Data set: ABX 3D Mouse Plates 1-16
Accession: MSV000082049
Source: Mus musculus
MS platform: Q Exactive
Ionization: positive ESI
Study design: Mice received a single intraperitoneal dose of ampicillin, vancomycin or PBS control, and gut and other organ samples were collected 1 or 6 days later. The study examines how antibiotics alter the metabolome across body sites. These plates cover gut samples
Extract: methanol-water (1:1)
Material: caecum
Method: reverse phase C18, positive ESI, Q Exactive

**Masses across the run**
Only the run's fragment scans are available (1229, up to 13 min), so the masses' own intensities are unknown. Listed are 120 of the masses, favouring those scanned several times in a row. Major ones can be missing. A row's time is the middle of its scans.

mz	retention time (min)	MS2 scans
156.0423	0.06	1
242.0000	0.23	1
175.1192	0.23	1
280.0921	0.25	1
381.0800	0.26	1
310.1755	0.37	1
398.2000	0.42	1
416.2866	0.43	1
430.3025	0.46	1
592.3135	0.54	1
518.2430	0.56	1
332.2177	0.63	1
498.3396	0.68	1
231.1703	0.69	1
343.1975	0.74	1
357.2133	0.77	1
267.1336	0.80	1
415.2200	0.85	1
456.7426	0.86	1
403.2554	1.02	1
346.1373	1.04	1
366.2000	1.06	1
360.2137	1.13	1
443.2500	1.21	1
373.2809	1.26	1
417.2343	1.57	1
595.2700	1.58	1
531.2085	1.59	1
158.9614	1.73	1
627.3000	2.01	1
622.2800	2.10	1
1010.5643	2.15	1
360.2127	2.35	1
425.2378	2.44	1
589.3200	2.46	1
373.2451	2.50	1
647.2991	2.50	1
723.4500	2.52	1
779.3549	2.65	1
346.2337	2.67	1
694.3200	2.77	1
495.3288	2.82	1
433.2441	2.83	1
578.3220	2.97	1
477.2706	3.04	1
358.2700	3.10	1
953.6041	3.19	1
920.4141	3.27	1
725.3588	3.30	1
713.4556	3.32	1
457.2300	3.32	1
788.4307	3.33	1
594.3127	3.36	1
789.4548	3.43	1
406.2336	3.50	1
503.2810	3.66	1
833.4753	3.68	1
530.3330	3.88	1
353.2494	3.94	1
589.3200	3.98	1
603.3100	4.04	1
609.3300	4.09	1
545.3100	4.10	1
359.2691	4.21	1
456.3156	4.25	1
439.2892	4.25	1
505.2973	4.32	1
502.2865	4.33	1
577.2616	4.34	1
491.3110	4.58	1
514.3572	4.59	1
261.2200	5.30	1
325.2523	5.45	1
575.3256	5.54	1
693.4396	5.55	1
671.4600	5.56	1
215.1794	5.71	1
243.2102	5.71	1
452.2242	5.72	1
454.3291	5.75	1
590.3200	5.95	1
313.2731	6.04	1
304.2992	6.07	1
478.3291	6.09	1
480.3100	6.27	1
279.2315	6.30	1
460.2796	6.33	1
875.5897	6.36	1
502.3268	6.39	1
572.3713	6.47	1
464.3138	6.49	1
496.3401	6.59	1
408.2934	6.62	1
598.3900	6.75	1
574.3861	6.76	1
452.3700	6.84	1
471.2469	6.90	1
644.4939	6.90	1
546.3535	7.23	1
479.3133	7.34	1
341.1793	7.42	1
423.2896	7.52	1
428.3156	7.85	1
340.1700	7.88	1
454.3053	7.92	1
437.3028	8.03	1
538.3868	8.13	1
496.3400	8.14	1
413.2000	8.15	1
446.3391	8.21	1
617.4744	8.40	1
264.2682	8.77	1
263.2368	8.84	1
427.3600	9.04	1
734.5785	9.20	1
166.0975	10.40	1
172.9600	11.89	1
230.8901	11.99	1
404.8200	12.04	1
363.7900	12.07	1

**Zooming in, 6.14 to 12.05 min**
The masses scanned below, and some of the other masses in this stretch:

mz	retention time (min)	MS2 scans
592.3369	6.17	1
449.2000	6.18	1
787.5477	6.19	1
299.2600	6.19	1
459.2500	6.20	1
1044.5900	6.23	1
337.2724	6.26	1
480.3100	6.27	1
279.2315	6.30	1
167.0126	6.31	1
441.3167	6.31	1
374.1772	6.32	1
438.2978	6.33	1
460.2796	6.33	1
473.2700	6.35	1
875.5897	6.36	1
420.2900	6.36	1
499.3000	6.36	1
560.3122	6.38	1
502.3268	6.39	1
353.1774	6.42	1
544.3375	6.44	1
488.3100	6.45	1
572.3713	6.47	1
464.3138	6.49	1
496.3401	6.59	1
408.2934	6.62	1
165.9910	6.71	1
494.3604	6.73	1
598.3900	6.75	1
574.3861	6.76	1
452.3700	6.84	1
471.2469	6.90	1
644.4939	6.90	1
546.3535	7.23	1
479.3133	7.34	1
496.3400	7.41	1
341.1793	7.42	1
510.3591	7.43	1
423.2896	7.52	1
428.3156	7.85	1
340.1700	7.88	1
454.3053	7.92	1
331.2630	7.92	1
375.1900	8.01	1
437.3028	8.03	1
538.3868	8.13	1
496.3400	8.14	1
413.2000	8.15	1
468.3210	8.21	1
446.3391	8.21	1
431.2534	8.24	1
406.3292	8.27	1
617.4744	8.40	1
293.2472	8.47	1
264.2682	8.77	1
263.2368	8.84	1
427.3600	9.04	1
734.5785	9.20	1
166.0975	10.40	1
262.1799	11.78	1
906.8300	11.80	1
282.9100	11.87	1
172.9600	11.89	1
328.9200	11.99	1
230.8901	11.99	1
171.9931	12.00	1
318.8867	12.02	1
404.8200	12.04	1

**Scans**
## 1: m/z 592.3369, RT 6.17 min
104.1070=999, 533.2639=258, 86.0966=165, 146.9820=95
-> A weak lead: LPC 22:5, C30H52NO7P, [M+Na]+.
Assigned peaks: 533.2639 C27H43NaO7P+ (loss of C3H9N) | 146.9820 C2H5NaO4P+ | 104.1070 C5H14NO+ | 86.0966 C5H12N+

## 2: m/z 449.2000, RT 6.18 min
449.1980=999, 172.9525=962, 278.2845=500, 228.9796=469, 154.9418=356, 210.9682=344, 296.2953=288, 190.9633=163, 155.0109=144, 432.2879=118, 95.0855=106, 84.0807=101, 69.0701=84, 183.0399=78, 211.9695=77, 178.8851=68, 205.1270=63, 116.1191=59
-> Low-mass fragments fit 95.0855 C7H11+, 84.0807 C5H10N+, 69.0701 C5H9+. No formula scored well. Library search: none.

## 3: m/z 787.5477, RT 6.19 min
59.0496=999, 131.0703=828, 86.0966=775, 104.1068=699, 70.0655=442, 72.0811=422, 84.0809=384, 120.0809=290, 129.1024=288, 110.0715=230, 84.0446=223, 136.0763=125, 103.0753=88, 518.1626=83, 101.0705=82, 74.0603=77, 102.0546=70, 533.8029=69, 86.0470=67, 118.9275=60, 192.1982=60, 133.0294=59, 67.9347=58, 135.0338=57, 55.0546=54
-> Best ion formula, uncertain: C46H79N2O4S2+. This ion alone may not settle the call.
Assigned peaks: 136.0763 C8H10NO+ | 133.0294 C8H5O2+ | 131.0703 C6H11O3+ | 129.1024 C6H13N2O+ | 120.0809 C8H10N+ | 104.1068 C5H14NO+ | 103.0753 C5H11O2+ | 102.0546 C4H8NO2+ | 101.0705 C4H9N2O+ | 86.0966 C5H12N+ | 84.0809 C5H10N+ | 84.0446 C4H6NO+ | 74.0603 C3H8NO+ | 72.0811 C4H10N+ | 70.0655 C4H8N+ | 59.0496 C3H7O+ | 55.0546 C4H7+

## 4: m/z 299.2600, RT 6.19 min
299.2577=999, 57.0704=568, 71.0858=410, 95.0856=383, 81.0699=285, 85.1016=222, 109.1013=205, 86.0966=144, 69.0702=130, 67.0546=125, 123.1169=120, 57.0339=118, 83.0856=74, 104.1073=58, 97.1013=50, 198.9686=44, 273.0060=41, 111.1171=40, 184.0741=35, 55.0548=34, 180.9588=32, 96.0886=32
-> Low-mass fragments fit 123.1169 C9H15+, 111.1171 C8H15+, 109.1013 C8H13+, 97.1013 C7H13+, 95.0856 C7H11+, 86.0966 C5H12N+, 85.1016 C6H13+, 83.0856 C6H11+, 81.0699 C6H9+, 71.0858 C5H11+, 69.0702 C5H9+, 67.0546 C5H7+, 57.0704 C4H9+, 57.0339 C3H5O+, 55.0548 C4H7+. No formula scored well. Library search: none.

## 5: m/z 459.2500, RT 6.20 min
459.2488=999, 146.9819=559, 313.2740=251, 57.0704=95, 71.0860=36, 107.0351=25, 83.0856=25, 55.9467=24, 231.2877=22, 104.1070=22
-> Best ion formula, uncertain: C21H41NaO7P+.
Assigned peaks: 459.2488 precursor | 313.2740 C19H37O3+ | 146.9819 C2H5NaO4P+ | 83.0856 C6H11+ | 71.0860 C5H11+ | 57.0704 C4H9+
Chance of each structure for C21H41O7P [M+Na]+: CCCCCCCCCCCCCCCC(=O)OCC(O)COP1(=O)OCCO1 (in silico): 0.12 | other: 0.88

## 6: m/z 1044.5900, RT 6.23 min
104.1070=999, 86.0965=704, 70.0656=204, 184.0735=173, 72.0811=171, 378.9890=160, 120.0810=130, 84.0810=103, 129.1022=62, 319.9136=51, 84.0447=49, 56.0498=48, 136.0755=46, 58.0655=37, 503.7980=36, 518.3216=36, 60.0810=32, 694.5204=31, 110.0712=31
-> Low-mass fragments fit 129.1022 C6H13N2O+, 120.0810 C8H10N+, 104.1070 C5H14NO+, 86.0965 C5H12N+, 84.0810 C5H10N+, 72.0811 C4H10N+, 70.0656 C4H8N+. No formula scored well. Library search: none.

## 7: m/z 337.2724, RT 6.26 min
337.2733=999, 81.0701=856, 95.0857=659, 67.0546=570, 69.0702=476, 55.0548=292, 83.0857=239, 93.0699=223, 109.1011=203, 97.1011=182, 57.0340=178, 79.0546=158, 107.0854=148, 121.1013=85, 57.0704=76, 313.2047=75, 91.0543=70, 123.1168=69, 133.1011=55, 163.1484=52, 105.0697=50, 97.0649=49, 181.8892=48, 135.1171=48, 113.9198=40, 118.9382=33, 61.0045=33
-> A weak lead: MG 18:2, C21H38O4, [M+H-H2O]+.
Assigned peaks: 337.2733 precursor | 163.1484 C12H19+ | 135.1171 C10H15+ | 133.1011 C10H13+ | 123.1168 C9H15+ | 121.1013 C9H13+ | 109.1011 C8H13+ | 107.0854 C8H11+ | 105.0697 C8H9+ | 97.1011 C7H13+ | 97.0649 C6H9O+ | 95.0857 C7H11+ | 93.0699 C7H9+ | 91.0543 C7H7+ | 83.0857 C6H11+ | 81.0701 C6H9+ | 79.0546 C6H7+ | 69.0702 C5H9+ | 67.0546 C5H7+ | 57.0704 C4H9+ | 57.0340 C3H5O+ | 55.0548 C4H7+

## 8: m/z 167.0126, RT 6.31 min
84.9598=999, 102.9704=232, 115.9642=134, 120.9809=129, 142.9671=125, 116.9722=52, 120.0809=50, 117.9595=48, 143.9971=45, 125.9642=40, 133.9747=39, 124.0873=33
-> Reads as inorganic or metal-containing ion.

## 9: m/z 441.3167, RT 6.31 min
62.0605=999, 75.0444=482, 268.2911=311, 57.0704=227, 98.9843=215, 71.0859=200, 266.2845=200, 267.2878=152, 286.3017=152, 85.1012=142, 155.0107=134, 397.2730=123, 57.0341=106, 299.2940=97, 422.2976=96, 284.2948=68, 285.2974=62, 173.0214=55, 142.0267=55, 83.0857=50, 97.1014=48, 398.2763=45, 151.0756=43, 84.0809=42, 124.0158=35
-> Low-mass fragments fit 85.1012 C6H13+, 75.0444 C3H7O2+, 71.0859 C5H11+, 62.0605 C2H8NO+, 57.0704 C4H9+, 57.0341 C3H5O+. No formula scored well. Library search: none.

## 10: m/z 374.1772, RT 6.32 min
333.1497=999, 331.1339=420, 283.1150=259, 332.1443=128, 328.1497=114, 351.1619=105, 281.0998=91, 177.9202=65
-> Reads as metal adduct ion.

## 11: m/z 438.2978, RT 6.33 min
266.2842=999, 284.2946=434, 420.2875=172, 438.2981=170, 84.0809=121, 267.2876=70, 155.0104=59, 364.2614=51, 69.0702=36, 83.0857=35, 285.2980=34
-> C21H44NO6P, seen as [M+H]+: LPE O-16:1.
Assigned peaks: 438.2981 precursor | 420.2875 C21H43NO5P+ (loss of H2O) | 364.2614 C18H39NO4P+ (loss of C3H6O2) | 284.2946 C18H38NO+ | 266.2842 C18H36N+ | 155.0104 C3H8O5P+ | 84.0809 C5H10N+ | 83.0857 C6H11+

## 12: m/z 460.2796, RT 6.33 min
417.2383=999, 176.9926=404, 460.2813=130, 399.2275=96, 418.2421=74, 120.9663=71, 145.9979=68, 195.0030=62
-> Elutes with scan 11, and the two masses fit one molecule, C21H44NO6P, as [M+H]+ there and [M+Na]+ here. A weak lead: LPE O-16:1, C21H44NO6P, [M+Na]+.
Assigned peaks: 460.2813 precursor | 417.2383 C19H39NaO6P+ (loss of C2H5N) | 399.2275 C19H37NaO5P+ (loss of C2H7NO) | 195.0030 C3H9NaO6P+ | 176.9926 C3H7NaO5P+ | 145.9979 C2H6NNaO3P+

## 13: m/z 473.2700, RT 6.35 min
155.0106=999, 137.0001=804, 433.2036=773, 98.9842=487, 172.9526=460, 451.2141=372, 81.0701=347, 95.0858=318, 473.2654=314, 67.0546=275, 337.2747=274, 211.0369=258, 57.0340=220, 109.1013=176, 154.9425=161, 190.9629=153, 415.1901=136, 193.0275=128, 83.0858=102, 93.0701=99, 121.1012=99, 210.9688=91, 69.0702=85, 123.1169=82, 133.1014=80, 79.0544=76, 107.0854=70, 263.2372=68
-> Low-mass fragments fit 133.1014 C10H13+, 123.1169 C9H15+, 121.1012 C9H13+, 109.1013 C8H13+, 107.0854 C8H11+, 95.0858 C7H11+, 93.0701 C7H9+, 83.0858 C6H11+, 81.0701 C6H9+, 79.0544 C6H7+, 69.0702 C5H9+, 67.0546 C5H7+, 57.0340 C3H5O+. No formula scored well. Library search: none.

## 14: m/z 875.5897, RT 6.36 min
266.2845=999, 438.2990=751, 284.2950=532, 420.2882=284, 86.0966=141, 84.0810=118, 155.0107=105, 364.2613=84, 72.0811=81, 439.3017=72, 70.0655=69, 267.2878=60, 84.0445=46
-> Comes out with scan 11, and the two masses fit one molecule, C21H44NO6P, as [M+H]+ there and [2M+H]+ here. That would make the ion C42H89N2O12P2+.
Assigned peaks: 420.2882 C21H43NO5P+ | 364.2613 C18H39NO4P+ | 284.2950 C18H38NO+ | 266.2845 C18H36N+ | 155.0107 C3H8O5P+ | 86.0966 C5H12N+ | 84.0810 C5H10N+ | 84.0445 C4H6NO+ | 72.0811 C4H10N+ | 70.0655 C4H8N+

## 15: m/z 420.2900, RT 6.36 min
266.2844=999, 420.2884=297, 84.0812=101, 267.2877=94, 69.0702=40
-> Low-mass fragments fit 84.0812 C5H10N+. Ranked ion formulas (unconfirmed): C28H38NO2+ 0.79. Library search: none.

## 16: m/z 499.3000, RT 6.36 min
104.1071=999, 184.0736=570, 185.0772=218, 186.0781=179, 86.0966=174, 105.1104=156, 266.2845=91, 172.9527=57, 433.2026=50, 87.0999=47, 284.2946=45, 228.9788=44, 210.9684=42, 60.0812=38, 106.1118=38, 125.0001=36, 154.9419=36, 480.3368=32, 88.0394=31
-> Low-mass fragments fit 104.1071 C5H14NO+, 86.0966 C5H12N+. No formula scored well. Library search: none.

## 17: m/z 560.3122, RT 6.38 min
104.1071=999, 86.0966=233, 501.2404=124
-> Likely the lipid LPC 18:1 (C26H52NO7P, [M+K]+).
Assigned peaks: 501.2404 C23H43KO7P+ (loss of C3H9N) | 104.1071 C5H14NO+ | 86.0966 C5H12N+

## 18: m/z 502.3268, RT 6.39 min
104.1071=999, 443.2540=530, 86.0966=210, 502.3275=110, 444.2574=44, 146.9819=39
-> Ion C24H50NNaO6P+, likely [M+Na]+ of C24H50NO6P; structure open. Class: Glycerophospholipids.
Assigned peaks: 502.3275 precursor | 443.2540 C21H41NaO6P+ (loss of C3H9N) | 104.1071 C5H14NO+ | 86.0966 C5H12N+

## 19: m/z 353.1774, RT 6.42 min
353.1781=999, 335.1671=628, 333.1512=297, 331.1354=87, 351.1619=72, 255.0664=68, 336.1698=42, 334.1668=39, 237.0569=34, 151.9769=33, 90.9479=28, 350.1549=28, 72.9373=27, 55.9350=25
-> Mass differences fit H2O to 335.1671. Ranked ion formulas (unconfirmed): C20H22FN4O+ 0.67. If right, neutral C20H21FN4O, [M+H]+. Assuming C20H22FN4O+: peaks explained: 335.1671 C20H20FN4+, 237.0569 C13H6FN4+. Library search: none.

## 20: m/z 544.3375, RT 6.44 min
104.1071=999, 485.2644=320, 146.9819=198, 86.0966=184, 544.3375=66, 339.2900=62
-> Comes out with scan 17, and together they fit one molecule, C26H52NO7P, as [M+K]+ there and [M+Na]+ here. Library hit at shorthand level: LPC 18:1 | C26H52NO7P | [M+Na]+.
Assigned peaks: 544.3375 precursor | 485.2644 C23H43NaO7P+ (loss of C3H9N) | 339.2900 C21H39O3+ | 146.9819 C2H5NaO4P+ | 104.1071 C5H14NO+ | 86.0966 C5H12N+

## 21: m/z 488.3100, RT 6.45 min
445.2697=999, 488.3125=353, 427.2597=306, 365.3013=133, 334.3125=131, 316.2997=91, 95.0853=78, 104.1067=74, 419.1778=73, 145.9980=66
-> Ion C23H48NNaO6P+, likely [M+Na]+ of C23H48NO6P; structure open. Class: Glycerophospholipids.
Assigned peaks: 488.3125 precursor | 445.2697 C21H43NaO6P+ (loss of C2H5N) | 427.2597 C21H41NaO5P+ (loss of C2H7NO) | 316.2997 C22H38N+ | 145.9980 C2H6NNaO3P+ | 104.1067 C5H14NO+ | 95.0853 C7H11+

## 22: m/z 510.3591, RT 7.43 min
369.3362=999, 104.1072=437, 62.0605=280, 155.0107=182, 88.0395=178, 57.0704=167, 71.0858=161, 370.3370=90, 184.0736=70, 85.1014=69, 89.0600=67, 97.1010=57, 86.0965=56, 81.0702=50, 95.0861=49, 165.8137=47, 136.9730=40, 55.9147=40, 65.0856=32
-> Low-mass fragments fit 104.1072 C5H14NO+, 97.1010 C7H13+, 89.0600 C4H9O2+, 88.0395 C3H6NO2+, 86.0965 C5H12N+, 85.1014 C6H13+, 81.0702 C6H9+, 71.0858 C5H11+, 62.0605 C2H8NO+, 57.0704 C4H9+. Ranked ion formulas (unconfirmed): C32H48NO4+ 0.24; C29H52NO4S+ 0.09. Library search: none.

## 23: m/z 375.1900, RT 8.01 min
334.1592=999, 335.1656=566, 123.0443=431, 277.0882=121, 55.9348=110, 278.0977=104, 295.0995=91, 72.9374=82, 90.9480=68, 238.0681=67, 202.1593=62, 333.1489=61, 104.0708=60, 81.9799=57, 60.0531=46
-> Low-mass fragments fit 123.0443 C7H7O2+, 104.0708 C4H10NO2+. No formula scored well. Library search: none.

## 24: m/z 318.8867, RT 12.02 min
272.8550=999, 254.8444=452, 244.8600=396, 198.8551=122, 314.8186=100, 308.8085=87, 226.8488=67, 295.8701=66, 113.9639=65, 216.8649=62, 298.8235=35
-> Reads as inorganic or metal-containing ion.

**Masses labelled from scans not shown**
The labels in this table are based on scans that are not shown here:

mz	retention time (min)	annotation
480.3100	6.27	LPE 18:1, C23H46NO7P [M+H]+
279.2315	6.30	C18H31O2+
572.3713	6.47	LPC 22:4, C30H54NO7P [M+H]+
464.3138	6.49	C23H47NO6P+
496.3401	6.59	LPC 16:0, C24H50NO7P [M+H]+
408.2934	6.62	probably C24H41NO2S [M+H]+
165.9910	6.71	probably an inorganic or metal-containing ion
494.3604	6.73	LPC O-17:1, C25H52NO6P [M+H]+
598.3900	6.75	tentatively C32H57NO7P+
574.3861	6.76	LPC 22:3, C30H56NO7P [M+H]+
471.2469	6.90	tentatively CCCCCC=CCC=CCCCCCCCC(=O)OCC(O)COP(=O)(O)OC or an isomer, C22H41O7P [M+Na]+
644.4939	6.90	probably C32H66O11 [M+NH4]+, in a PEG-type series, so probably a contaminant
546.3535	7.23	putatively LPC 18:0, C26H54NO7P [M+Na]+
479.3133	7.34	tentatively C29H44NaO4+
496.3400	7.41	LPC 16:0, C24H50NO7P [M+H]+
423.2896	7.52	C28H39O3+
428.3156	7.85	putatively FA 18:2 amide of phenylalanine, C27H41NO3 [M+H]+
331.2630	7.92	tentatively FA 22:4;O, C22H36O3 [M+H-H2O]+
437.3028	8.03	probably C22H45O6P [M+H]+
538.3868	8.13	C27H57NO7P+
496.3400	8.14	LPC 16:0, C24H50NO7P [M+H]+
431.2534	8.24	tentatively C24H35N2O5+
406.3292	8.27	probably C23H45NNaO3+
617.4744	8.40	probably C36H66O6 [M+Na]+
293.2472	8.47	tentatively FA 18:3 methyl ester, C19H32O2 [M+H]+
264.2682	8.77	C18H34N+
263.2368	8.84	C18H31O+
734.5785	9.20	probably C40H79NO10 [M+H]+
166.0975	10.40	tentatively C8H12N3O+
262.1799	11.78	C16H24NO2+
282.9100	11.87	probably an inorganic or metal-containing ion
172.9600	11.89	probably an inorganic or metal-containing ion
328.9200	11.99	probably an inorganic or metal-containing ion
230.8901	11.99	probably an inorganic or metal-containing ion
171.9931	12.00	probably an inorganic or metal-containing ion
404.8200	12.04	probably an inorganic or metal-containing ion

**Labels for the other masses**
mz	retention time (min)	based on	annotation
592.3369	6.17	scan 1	tentatively LPC 22:5, C30H52NO7P [M+Na]+
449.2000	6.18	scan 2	unassigned
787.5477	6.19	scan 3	tentatively C46H79N2O4S2+
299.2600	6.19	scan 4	unassigned
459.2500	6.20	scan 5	tentatively C21H41NaO7P+
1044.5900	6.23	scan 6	unassigned
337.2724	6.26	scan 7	tentatively MG 18:2, C21H38O4 [M+H-H2O]+
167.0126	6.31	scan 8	probably an inorganic or metal-containing ion
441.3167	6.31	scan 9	unassigned
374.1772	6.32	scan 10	probably a metal adduct ion
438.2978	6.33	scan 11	putatively LPE O-16:1, C21H44NO6P [M+H]+
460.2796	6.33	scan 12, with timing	probably [M+Na]+ of the molecule that gives 438.2978 (putatively LPE O-16:1)
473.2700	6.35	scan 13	unassigned
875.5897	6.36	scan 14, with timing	probably [2M+H]+ of the molecule that gives 438.2978 (putatively LPE O-16:1)
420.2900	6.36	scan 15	unassigned
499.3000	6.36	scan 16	unassigned
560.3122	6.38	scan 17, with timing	probably [M+K]+ of the molecule that gives 544.3375 (putatively LPC 18:1)
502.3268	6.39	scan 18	probably C24H50NO6P [M+Na]+
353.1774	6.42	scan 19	unassigned
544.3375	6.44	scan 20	putatively LPC 18:1, C26H52NO7P [M+Na]+
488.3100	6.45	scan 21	probably C23H48NO6P [M+Na]+
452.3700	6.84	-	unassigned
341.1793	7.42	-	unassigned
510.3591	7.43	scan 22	unassigned
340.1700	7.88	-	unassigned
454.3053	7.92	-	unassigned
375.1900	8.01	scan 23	unassigned
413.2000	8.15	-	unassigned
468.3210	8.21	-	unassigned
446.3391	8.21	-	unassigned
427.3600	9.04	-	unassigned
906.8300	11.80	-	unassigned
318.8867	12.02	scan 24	probably an inorganic or metal-containing ion

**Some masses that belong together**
- At 6.33 min, 3 masses probably come from one molecule, putatively LPE O-16:1 (C21H44NO6P): 438.2978 [M+H]+, 460.2796 [M+Na]+ and 875.5897 [2M+H]+.
- At 6.44 min, 2 masses probably come from one molecule, putatively LPC 18:1 (C26H52NO7P): 544.3375 [M+Na]+ and 560.3122 [M+K]+.